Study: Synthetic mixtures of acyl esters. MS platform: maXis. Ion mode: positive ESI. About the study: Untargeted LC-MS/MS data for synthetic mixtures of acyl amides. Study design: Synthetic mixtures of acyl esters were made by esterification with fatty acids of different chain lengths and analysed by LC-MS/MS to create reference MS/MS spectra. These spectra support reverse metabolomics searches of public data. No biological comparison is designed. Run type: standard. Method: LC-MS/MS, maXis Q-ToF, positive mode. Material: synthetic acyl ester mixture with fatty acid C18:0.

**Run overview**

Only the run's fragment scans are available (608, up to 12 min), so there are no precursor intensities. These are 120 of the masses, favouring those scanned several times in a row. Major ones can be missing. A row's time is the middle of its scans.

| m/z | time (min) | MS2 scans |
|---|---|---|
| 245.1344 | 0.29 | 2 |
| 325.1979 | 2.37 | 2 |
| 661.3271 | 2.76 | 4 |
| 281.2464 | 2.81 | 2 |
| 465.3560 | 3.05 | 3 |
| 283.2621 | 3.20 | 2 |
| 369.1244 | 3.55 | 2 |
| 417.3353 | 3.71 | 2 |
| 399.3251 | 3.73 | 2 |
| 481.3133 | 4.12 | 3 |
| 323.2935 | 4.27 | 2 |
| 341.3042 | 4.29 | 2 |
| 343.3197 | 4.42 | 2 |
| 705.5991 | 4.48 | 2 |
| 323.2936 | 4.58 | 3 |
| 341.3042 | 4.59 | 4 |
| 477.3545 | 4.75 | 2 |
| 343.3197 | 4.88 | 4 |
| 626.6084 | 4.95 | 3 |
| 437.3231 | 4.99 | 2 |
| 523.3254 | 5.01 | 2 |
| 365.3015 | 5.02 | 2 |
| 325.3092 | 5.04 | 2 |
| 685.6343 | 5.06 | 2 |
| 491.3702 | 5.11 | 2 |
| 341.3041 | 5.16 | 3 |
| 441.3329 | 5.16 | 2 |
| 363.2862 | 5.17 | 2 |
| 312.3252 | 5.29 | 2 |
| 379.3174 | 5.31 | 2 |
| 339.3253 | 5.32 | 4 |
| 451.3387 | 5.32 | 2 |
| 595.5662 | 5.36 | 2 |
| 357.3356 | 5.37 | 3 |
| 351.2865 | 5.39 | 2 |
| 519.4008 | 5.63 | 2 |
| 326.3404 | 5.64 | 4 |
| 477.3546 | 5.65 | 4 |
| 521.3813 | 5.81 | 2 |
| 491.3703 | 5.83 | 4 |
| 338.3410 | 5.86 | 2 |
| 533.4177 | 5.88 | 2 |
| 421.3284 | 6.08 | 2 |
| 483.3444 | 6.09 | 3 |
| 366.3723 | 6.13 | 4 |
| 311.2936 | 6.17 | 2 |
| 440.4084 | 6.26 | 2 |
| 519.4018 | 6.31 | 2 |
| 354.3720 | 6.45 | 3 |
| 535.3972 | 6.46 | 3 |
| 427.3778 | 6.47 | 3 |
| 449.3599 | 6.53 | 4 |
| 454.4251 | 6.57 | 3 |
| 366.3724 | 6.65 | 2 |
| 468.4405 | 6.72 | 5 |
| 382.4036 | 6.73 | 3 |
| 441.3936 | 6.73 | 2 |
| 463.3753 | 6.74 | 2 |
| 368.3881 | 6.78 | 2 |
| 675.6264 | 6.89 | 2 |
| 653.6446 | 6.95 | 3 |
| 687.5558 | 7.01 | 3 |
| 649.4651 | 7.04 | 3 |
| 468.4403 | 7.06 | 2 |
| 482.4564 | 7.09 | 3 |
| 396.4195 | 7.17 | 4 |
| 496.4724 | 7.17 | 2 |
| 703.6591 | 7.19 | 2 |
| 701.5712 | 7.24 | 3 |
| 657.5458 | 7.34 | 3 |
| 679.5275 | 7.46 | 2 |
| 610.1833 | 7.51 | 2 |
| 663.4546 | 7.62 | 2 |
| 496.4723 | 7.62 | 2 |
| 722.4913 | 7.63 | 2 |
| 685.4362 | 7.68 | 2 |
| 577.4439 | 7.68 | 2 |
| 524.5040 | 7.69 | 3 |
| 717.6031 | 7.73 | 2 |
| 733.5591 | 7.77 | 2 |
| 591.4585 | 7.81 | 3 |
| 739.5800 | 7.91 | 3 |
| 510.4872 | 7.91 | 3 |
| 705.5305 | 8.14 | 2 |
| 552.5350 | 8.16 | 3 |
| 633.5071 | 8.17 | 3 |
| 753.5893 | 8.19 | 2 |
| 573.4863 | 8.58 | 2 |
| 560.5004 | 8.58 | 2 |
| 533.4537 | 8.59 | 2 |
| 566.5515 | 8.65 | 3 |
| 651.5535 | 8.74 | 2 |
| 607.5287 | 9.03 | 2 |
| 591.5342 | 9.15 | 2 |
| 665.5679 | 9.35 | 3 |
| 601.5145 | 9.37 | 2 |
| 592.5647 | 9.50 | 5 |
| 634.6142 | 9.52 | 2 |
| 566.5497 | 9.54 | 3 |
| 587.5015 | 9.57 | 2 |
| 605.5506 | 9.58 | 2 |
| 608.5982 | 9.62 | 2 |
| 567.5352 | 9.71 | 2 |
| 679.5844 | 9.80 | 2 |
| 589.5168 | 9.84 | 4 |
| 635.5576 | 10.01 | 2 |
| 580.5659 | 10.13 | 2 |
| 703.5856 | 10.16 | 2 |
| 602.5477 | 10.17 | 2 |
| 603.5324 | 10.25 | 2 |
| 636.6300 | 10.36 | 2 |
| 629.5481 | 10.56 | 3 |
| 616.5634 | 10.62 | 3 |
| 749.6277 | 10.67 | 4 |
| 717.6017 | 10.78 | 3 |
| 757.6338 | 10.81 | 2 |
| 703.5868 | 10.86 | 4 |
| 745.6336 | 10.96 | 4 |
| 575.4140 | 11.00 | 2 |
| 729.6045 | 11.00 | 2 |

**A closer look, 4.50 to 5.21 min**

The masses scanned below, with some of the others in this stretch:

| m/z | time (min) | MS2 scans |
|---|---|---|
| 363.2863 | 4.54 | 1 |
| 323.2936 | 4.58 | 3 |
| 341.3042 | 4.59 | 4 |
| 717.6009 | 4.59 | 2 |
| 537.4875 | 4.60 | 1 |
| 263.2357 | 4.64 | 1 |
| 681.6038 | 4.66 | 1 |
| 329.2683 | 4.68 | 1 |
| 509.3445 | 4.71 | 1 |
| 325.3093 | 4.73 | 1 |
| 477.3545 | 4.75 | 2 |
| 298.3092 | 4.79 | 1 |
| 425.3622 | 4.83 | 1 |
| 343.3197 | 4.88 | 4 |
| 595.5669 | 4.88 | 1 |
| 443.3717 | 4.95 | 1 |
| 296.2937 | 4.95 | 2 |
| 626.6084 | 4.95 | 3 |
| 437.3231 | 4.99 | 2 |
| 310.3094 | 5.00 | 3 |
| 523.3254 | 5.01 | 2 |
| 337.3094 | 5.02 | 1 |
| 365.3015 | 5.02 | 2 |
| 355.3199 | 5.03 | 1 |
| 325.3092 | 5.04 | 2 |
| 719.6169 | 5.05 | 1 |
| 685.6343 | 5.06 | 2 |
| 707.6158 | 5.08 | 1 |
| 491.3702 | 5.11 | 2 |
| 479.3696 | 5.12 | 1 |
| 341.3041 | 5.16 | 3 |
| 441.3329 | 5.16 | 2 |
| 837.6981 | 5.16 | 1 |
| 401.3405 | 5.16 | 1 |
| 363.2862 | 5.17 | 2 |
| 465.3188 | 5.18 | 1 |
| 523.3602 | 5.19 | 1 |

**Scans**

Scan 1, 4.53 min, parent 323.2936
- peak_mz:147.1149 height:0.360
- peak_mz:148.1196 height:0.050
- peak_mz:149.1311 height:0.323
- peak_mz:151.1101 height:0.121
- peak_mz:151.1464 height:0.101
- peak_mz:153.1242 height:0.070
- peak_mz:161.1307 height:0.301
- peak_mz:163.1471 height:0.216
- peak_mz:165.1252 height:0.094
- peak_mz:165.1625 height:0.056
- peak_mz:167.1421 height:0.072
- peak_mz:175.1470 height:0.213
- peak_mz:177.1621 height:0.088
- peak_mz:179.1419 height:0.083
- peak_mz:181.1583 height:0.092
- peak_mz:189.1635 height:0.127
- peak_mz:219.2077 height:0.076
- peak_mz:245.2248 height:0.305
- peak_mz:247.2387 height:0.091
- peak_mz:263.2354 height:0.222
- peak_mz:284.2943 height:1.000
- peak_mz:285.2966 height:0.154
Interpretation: Composition C21H39O2+; not identified further. Estimated probability 0.99. Class: Fatty Acyls.
Peak formulas, by exact mass: 263.2354 = C18H31O+ (loss of C3H8O) | 245.2248 = C18H29+ | 181.1583 = C12H21O+ | 179.1419 = C12H19O+ | 177.1621 = C13H21+ | 175.1470 = C13H19+ | 167.1421 = C11H19O+ | 165.1625 = C12H21+ | 163.1471 = C12H19+ | 161.1307 = C12H17+ | 151.1464 = C11H19+ | 151.1101 = C10H15O+ | 149.1311 = C11H17+ | 147.1149 = C11H15+

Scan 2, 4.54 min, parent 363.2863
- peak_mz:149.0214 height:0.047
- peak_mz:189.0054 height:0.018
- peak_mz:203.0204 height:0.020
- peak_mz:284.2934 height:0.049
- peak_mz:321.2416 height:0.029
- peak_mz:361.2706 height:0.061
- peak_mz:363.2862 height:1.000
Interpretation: Composition C21H40NaO3+; not identified further. This ion alone may not settle the call.

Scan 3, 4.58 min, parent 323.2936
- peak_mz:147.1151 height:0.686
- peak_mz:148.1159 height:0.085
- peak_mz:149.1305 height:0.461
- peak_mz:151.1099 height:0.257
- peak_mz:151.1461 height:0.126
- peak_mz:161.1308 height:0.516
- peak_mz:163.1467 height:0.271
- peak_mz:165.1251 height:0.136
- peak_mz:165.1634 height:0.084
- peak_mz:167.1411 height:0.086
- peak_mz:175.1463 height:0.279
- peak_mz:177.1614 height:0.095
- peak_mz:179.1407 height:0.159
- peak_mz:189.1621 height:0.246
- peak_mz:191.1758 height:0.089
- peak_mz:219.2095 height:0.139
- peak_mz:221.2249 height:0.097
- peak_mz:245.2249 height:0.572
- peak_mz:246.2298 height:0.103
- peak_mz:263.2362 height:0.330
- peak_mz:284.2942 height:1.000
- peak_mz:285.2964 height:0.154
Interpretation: Composition C21H39O2+; not identified further. Estimated probability 0.99. Class: Fatty Acyls.
Peak formulas, by exact mass: 263.2362 = C18H31O+ (loss of C3H8O) | 245.2249 = C18H29+ | 221.2249 = C16H29+ | 219.2095 = C16H27+ | 175.1463 = C13H19+ | 167.1411 = C11H19O+ | 165.1634 = C12H21+ | 163.1467 = C12H19+ | 161.1308 = C12H17+ | 151.1461 = C11H19+ | 151.1099 = C10H15O+ | 149.1305 = C11H17+ | 147.1151 = C11H15+

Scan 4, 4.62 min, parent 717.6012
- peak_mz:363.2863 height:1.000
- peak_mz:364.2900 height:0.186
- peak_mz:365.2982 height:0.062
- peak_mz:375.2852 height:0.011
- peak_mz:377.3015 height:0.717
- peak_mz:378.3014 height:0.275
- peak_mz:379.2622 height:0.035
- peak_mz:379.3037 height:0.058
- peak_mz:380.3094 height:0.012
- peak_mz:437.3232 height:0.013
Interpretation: Ranked ion formulas (unconfirmed): C40H81N2O8+ 0.08.

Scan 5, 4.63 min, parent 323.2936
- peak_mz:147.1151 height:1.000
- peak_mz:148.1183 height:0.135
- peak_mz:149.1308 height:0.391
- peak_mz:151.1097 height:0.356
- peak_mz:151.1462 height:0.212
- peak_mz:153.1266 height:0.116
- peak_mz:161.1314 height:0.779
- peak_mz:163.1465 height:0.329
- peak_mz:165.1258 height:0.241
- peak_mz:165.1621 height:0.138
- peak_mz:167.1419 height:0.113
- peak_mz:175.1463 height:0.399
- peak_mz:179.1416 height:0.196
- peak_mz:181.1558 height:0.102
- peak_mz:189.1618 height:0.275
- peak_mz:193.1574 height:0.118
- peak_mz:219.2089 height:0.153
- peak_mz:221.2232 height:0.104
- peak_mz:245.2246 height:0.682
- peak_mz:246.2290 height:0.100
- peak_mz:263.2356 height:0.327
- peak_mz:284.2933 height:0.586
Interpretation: Tentatively the lipid FA 18:2 ester of isopropanol (C21H38O2, [M+H]+). Estimated probability 0.63.
Peak formulas, by exact mass: 263.2356 = C18H31O+ (loss of C3H8O) | 245.2246 = C18H29+ | 219.2089 = C16H27+ | 193.1574 = C13H21O+ | 179.1416 = C12H19O+ | 175.1463 = C13H19+ | 167.1419 = C11H19O+ | 165.1621 = C12H21+ | 165.1258 = C11H17O+ | 163.1465 = C12H19+ | 161.1314 = C12H17+ | 153.1266 = C10H17O+ | 151.1462 = C11H19+ | 151.1097 = C10H15O+ | 149.1308 = C11H17+ | 147.1151 = C11H15+

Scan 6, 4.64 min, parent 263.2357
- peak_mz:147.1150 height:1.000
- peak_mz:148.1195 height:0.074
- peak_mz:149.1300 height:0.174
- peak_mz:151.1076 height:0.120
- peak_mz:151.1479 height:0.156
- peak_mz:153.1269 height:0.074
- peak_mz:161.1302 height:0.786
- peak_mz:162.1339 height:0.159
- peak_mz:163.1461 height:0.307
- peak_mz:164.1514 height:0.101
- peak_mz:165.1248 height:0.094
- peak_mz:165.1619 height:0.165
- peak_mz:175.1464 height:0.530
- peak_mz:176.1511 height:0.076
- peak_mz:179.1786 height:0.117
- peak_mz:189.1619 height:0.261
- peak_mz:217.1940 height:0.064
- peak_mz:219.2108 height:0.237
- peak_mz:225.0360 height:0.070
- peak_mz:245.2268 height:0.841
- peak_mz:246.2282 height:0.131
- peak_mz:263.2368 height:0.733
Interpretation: Low-mass fragments fit 165.1619 C12H21+, 153.1269 C10H17O+, 147.1150 C11H15+.

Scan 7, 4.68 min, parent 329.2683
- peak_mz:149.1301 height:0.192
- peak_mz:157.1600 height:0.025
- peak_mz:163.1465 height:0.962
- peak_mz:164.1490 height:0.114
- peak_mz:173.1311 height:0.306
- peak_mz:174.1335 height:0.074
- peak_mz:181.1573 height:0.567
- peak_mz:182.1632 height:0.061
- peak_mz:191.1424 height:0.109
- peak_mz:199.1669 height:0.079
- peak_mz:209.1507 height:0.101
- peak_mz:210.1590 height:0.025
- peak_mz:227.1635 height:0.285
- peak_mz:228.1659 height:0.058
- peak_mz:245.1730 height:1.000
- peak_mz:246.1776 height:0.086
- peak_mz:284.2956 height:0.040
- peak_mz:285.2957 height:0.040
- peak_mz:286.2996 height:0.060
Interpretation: Ion C19H37O4+, likely [M+H]+ of C19H36O4; structure open. Estimated probability 0.90. Class: Fatty Acyls.
Peak formulas, by exact mass: 245.1730 = C13H25O4+ (loss of C6H12) | 227.1635 = C13H23O3+ | 199.1669 = C12H23O2+ | 181.1573 = C12H21O+ | 173.1311 = C13H17+ | 163.1465 = C12H19+
Structure candidates for C19H36O4 [M+H]+, most likely first: dipropan-2-yl tridecanedioate, CC(C)OC(=O)CCCCCCCCCCCC(=O)OC(C)C (in silico): 11% | dipropan-2-yl 3-methyldodecanedioate, CC(CCCCCCCCC(=O)OC(C)C)CC(=O)OC(C)C: 7% | other: 82%

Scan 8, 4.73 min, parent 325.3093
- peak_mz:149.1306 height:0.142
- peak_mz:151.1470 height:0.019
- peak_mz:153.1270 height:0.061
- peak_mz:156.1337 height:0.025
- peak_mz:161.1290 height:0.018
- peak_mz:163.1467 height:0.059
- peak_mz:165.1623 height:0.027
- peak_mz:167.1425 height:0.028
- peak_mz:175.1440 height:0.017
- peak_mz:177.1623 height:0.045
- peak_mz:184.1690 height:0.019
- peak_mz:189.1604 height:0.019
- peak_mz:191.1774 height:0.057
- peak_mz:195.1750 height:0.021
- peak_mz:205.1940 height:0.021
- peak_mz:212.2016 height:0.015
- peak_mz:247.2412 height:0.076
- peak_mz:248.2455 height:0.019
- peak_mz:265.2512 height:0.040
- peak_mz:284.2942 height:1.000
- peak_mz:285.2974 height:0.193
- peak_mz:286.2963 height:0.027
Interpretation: Best ion formula, uncertain: C21H41O2+. Some main peaks are unassigned, so the spectrum may be mixed.

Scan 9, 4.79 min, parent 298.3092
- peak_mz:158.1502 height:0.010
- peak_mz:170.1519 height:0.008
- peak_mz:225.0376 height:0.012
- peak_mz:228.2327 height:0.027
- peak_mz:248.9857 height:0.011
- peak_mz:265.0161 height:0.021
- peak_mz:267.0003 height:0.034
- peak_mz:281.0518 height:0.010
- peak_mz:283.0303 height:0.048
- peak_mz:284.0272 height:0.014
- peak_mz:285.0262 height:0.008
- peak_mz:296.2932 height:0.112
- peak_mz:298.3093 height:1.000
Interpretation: Best ion formula, uncertain: C19H40NO+.

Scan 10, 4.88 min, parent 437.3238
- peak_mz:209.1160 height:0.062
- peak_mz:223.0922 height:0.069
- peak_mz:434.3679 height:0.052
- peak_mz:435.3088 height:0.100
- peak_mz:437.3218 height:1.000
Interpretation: Best ion formula, uncertain: C26H45O5+. This scan alone may not settle the call.

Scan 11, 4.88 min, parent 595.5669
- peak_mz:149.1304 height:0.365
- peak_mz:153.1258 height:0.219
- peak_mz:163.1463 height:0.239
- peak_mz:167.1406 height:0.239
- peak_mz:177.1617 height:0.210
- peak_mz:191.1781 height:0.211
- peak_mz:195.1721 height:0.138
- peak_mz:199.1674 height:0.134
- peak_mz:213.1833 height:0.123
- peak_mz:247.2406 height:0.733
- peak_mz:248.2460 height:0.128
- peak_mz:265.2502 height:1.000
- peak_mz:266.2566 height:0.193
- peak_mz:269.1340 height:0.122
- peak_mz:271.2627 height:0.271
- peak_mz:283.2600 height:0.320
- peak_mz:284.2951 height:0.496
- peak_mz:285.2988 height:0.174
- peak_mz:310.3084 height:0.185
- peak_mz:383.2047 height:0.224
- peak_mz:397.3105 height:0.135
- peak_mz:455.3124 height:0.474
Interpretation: Low-mass fragments fit 163.1463 C12H19+.

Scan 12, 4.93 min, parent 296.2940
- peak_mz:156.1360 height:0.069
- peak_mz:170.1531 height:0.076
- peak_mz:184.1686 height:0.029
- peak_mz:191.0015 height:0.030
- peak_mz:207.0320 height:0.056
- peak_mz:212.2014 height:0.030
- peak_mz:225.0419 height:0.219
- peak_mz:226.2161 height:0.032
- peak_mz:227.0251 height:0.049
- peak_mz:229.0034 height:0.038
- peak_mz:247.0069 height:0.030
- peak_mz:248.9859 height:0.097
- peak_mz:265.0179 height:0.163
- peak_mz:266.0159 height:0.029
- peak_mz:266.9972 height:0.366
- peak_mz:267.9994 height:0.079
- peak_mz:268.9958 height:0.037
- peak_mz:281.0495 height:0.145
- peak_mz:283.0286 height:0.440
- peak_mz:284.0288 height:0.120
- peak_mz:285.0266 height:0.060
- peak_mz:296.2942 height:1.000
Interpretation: Composition C19H38NO+; not identified further. This scan alone may not settle the call. Some main peaks are unassigned, so the spectrum may be mixed.

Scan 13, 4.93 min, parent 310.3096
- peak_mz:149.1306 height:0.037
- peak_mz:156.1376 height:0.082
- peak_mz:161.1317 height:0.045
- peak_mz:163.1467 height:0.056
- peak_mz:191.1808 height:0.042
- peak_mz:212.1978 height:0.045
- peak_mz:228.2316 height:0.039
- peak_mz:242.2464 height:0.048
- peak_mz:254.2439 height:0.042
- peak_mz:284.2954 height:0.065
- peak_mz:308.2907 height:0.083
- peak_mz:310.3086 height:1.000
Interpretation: Composition C20H40NO+; not identified further. This scan alone may not settle the call. Estimated probability 0.94.
Peak formulas, by exact mass: 310.3086 = C20H40NO+ precursor | 242.2464 = C15H32NO+ (loss of C5H8) | 228.2316 = C14H30NO+ (loss of C6H10) | 163.1467 = C12H19+ | 161.1317 = C12H17+ | 156.1376 = C9H18NO+ | 149.1306 = C11H17+

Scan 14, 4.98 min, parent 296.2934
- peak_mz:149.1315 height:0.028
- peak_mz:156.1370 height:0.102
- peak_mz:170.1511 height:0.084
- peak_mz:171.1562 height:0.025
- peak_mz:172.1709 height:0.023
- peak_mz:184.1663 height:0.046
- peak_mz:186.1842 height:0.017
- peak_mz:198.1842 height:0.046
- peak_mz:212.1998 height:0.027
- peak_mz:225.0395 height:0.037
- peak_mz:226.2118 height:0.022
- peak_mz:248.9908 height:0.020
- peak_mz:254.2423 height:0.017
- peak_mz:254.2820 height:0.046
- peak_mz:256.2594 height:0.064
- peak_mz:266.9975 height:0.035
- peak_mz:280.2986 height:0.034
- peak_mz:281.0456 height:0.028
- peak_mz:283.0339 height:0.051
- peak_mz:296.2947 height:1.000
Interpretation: Neutral losses: C2H2O to 254.2820. Low-mass fragments fit 156.1370 C9H18NO+.

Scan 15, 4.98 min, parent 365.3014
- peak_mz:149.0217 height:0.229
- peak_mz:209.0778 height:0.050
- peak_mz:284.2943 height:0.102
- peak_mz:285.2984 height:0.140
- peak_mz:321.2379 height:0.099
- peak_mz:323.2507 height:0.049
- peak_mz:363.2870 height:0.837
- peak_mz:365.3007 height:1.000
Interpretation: Best ion formula, uncertain: C21H42NaO3+. This ion alone may not settle the call.

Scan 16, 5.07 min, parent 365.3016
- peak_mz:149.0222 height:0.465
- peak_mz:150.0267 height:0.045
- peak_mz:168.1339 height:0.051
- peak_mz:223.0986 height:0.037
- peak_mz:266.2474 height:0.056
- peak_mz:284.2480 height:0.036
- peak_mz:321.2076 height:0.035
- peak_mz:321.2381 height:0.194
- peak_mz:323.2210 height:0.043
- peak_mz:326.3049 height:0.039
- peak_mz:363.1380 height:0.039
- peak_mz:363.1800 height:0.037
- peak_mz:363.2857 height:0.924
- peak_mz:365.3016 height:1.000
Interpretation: Composition C21H42NaO3+; not identified further. This ion alone may not settle the call.

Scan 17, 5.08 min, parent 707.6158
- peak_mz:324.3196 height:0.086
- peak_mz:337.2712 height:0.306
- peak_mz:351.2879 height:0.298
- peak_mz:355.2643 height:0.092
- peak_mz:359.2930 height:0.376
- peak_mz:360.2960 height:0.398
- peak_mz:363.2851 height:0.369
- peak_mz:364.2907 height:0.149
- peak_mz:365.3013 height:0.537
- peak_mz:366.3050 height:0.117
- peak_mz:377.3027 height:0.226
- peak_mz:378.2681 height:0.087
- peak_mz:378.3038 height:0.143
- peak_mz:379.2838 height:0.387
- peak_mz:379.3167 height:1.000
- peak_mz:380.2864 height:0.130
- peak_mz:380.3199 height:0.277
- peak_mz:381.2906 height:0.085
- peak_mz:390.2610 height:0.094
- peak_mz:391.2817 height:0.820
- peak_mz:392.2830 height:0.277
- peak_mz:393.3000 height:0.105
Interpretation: Best ion formula, uncertain: C42H84NaO6+. This scan alone may not settle the call. Estimated probability 0.87.
Peak formulas, by exact mass: 377.3027 = C24H41O3+ | 359.2930 = C24H39O2+ | 351.2879 = C22H39O3+ | 337.2712 = C21H37O3+

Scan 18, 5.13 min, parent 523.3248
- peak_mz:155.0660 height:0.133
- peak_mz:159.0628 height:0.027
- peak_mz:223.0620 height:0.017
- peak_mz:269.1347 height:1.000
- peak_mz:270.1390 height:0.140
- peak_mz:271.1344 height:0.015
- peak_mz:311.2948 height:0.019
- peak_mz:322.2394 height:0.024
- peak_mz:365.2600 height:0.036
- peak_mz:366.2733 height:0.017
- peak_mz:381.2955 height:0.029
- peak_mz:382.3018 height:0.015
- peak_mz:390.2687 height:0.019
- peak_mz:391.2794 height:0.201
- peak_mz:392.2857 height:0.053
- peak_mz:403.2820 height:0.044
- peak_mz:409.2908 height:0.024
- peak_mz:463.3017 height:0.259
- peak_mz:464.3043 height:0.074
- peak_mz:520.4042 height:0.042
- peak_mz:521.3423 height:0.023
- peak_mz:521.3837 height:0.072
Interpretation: Ion C27H48NaO8+, likely [M+Na]+ of C27H48O8; structure open. This scan alone may not settle the call. Estimated probability 0.84.
Peak formulas, by exact mass: 403.2820 = C25H39O4+ | 391.2794 = C22H40NaO4+ | 269.1347 = C12H22NaO5+ | 155.0660 = C6H12NaO3+
Structure candidates for C27H48O8 [M+Na]+, most likely first: 2,3-diacetyloxypropyl 12-acetyloxyoctadecanoate, CCCCCCC(CCCCCCCCCCC(=O)OCC(COC(C)=O)OC(C)=O)OC(C)=O: 30% | 1,3-diacetyloxypropan-2-yl 12-acetyloxyoctadecanoate, CCCCCCC(CCCCCCCCCCC(=O)OC(COC(C)=O)COC(C)=O)OC(C)=O: 6% | CCCCCCCC(CCCCCCCCCC(=O)OCC(COC(C)=O)OC(C)=O)OC(C)=O: 5% | 2,3-diacetyloxypropyl 3-acetyloxyoctadecanoate, CCCCCCCCCCCCCCCC(CC(=O)OCC(COC(C)=O)OC(C)=O)OC(C)=O: 3% | other: 56%

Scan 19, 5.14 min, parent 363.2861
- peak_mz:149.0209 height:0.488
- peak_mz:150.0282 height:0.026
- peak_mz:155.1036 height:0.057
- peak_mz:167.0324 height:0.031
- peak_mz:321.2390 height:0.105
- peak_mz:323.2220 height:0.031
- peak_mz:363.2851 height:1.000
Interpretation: Best ion formula, uncertain: C21H40NaO3+. This scan alone may not settle the call.

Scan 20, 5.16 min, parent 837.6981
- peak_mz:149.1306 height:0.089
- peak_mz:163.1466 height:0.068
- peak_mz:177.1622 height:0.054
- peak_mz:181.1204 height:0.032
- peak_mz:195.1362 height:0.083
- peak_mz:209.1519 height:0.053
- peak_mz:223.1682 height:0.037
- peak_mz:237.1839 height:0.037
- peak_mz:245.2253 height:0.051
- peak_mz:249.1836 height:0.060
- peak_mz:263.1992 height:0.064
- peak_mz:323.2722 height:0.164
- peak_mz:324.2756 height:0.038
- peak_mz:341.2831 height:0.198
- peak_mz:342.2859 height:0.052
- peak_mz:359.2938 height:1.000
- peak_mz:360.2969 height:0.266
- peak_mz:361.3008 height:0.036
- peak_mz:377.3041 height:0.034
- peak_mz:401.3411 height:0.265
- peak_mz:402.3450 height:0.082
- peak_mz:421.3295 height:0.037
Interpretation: Best ion formula, uncertain: C54H93O6+.

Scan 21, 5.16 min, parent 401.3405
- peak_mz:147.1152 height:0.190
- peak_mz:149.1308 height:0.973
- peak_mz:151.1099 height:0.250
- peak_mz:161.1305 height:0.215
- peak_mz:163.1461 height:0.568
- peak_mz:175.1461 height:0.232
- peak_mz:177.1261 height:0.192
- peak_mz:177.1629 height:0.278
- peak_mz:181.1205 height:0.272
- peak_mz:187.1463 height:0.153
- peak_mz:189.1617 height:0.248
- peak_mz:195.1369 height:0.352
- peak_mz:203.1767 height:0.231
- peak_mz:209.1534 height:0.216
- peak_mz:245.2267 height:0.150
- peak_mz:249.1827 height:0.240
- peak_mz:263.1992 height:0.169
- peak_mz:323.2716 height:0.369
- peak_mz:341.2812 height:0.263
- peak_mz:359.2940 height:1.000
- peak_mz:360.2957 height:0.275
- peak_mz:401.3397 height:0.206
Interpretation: Low-mass fragments fit 149.1308 C11H17+, 147.1152 C11H15+.

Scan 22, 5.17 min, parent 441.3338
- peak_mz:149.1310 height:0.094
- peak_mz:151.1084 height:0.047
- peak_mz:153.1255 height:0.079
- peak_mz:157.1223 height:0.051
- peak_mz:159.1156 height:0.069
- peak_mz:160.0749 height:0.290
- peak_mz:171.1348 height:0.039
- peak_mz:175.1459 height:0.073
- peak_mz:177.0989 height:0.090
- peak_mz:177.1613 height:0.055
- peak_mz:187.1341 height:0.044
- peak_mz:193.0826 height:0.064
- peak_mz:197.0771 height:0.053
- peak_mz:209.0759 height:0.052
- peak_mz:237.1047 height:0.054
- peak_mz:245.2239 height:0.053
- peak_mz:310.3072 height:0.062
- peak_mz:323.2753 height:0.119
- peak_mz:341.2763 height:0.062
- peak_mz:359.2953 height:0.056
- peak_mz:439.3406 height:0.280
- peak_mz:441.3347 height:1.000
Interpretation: Low-mass fragments fit 159.1156 C12H15+, 149.1310 C11H17+.

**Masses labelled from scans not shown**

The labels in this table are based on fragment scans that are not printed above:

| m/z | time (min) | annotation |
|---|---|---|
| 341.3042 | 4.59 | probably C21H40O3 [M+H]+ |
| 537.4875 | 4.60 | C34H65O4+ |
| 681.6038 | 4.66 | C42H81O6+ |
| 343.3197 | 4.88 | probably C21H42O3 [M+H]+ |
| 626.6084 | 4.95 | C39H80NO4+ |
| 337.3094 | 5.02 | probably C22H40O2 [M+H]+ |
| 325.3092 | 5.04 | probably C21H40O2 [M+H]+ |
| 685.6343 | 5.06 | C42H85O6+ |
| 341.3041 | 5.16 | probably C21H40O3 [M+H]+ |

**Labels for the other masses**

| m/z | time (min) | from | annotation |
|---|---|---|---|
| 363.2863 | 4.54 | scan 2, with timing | probably [M+Na]+ of the molecule that gives 341.3042 (C21H40O3) |
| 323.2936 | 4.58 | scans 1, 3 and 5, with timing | tentatively FA 18:2 ester of isopropanol, C21H38O2 [M+H]+, though it may just be [M+H-H2O]+ of the molecule that gives 341.3042 (C21H40O3) |
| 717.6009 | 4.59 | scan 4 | not assigned |
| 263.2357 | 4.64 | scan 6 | not assigned |
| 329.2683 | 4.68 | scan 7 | probably C19H36O4 [M+H]+ |
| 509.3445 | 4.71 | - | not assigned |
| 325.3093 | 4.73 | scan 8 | tentatively C21H41O2+ (the spectrum may be mixed) |
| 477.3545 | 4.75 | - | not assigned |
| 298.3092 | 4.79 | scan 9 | tentatively C19H40NO+ |
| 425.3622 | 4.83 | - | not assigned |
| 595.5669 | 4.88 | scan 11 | not assigned |
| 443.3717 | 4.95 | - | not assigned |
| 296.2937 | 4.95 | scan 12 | probably C19H38NO+ (the spectrum may be mixed) |
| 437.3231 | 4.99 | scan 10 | tentatively C26H45O5+ |
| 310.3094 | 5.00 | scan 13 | probably C20H40NO+ |
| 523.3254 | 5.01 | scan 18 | probably C27H48O8 [M+Na]+ |
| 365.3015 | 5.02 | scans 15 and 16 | tentatively C21H42NaO3+ |
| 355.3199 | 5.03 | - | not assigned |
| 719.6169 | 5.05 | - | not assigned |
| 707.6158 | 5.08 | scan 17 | tentatively C42H84NaO6+ |
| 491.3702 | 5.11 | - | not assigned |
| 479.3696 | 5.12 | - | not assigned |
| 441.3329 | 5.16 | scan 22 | not assigned |
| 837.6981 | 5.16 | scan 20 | tentatively C54H93O6+ |
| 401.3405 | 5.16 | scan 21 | not assigned |
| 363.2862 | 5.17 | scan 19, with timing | probably [M+Na]+ of the molecule that gives 341.3041 (C21H40O3) |
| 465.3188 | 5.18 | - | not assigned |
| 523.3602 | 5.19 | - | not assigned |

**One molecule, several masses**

- At 4.59 min, 2 masses probably come from one molecule, C21H40O3: 341.3042 [M+H]+ and 363.2863 [M+Na]+.
- At 5.16 min, 2 masses probably come from one molecule, C21H40O3: 341.3041 [M+H]+ and 363.2862 [M+Na]+.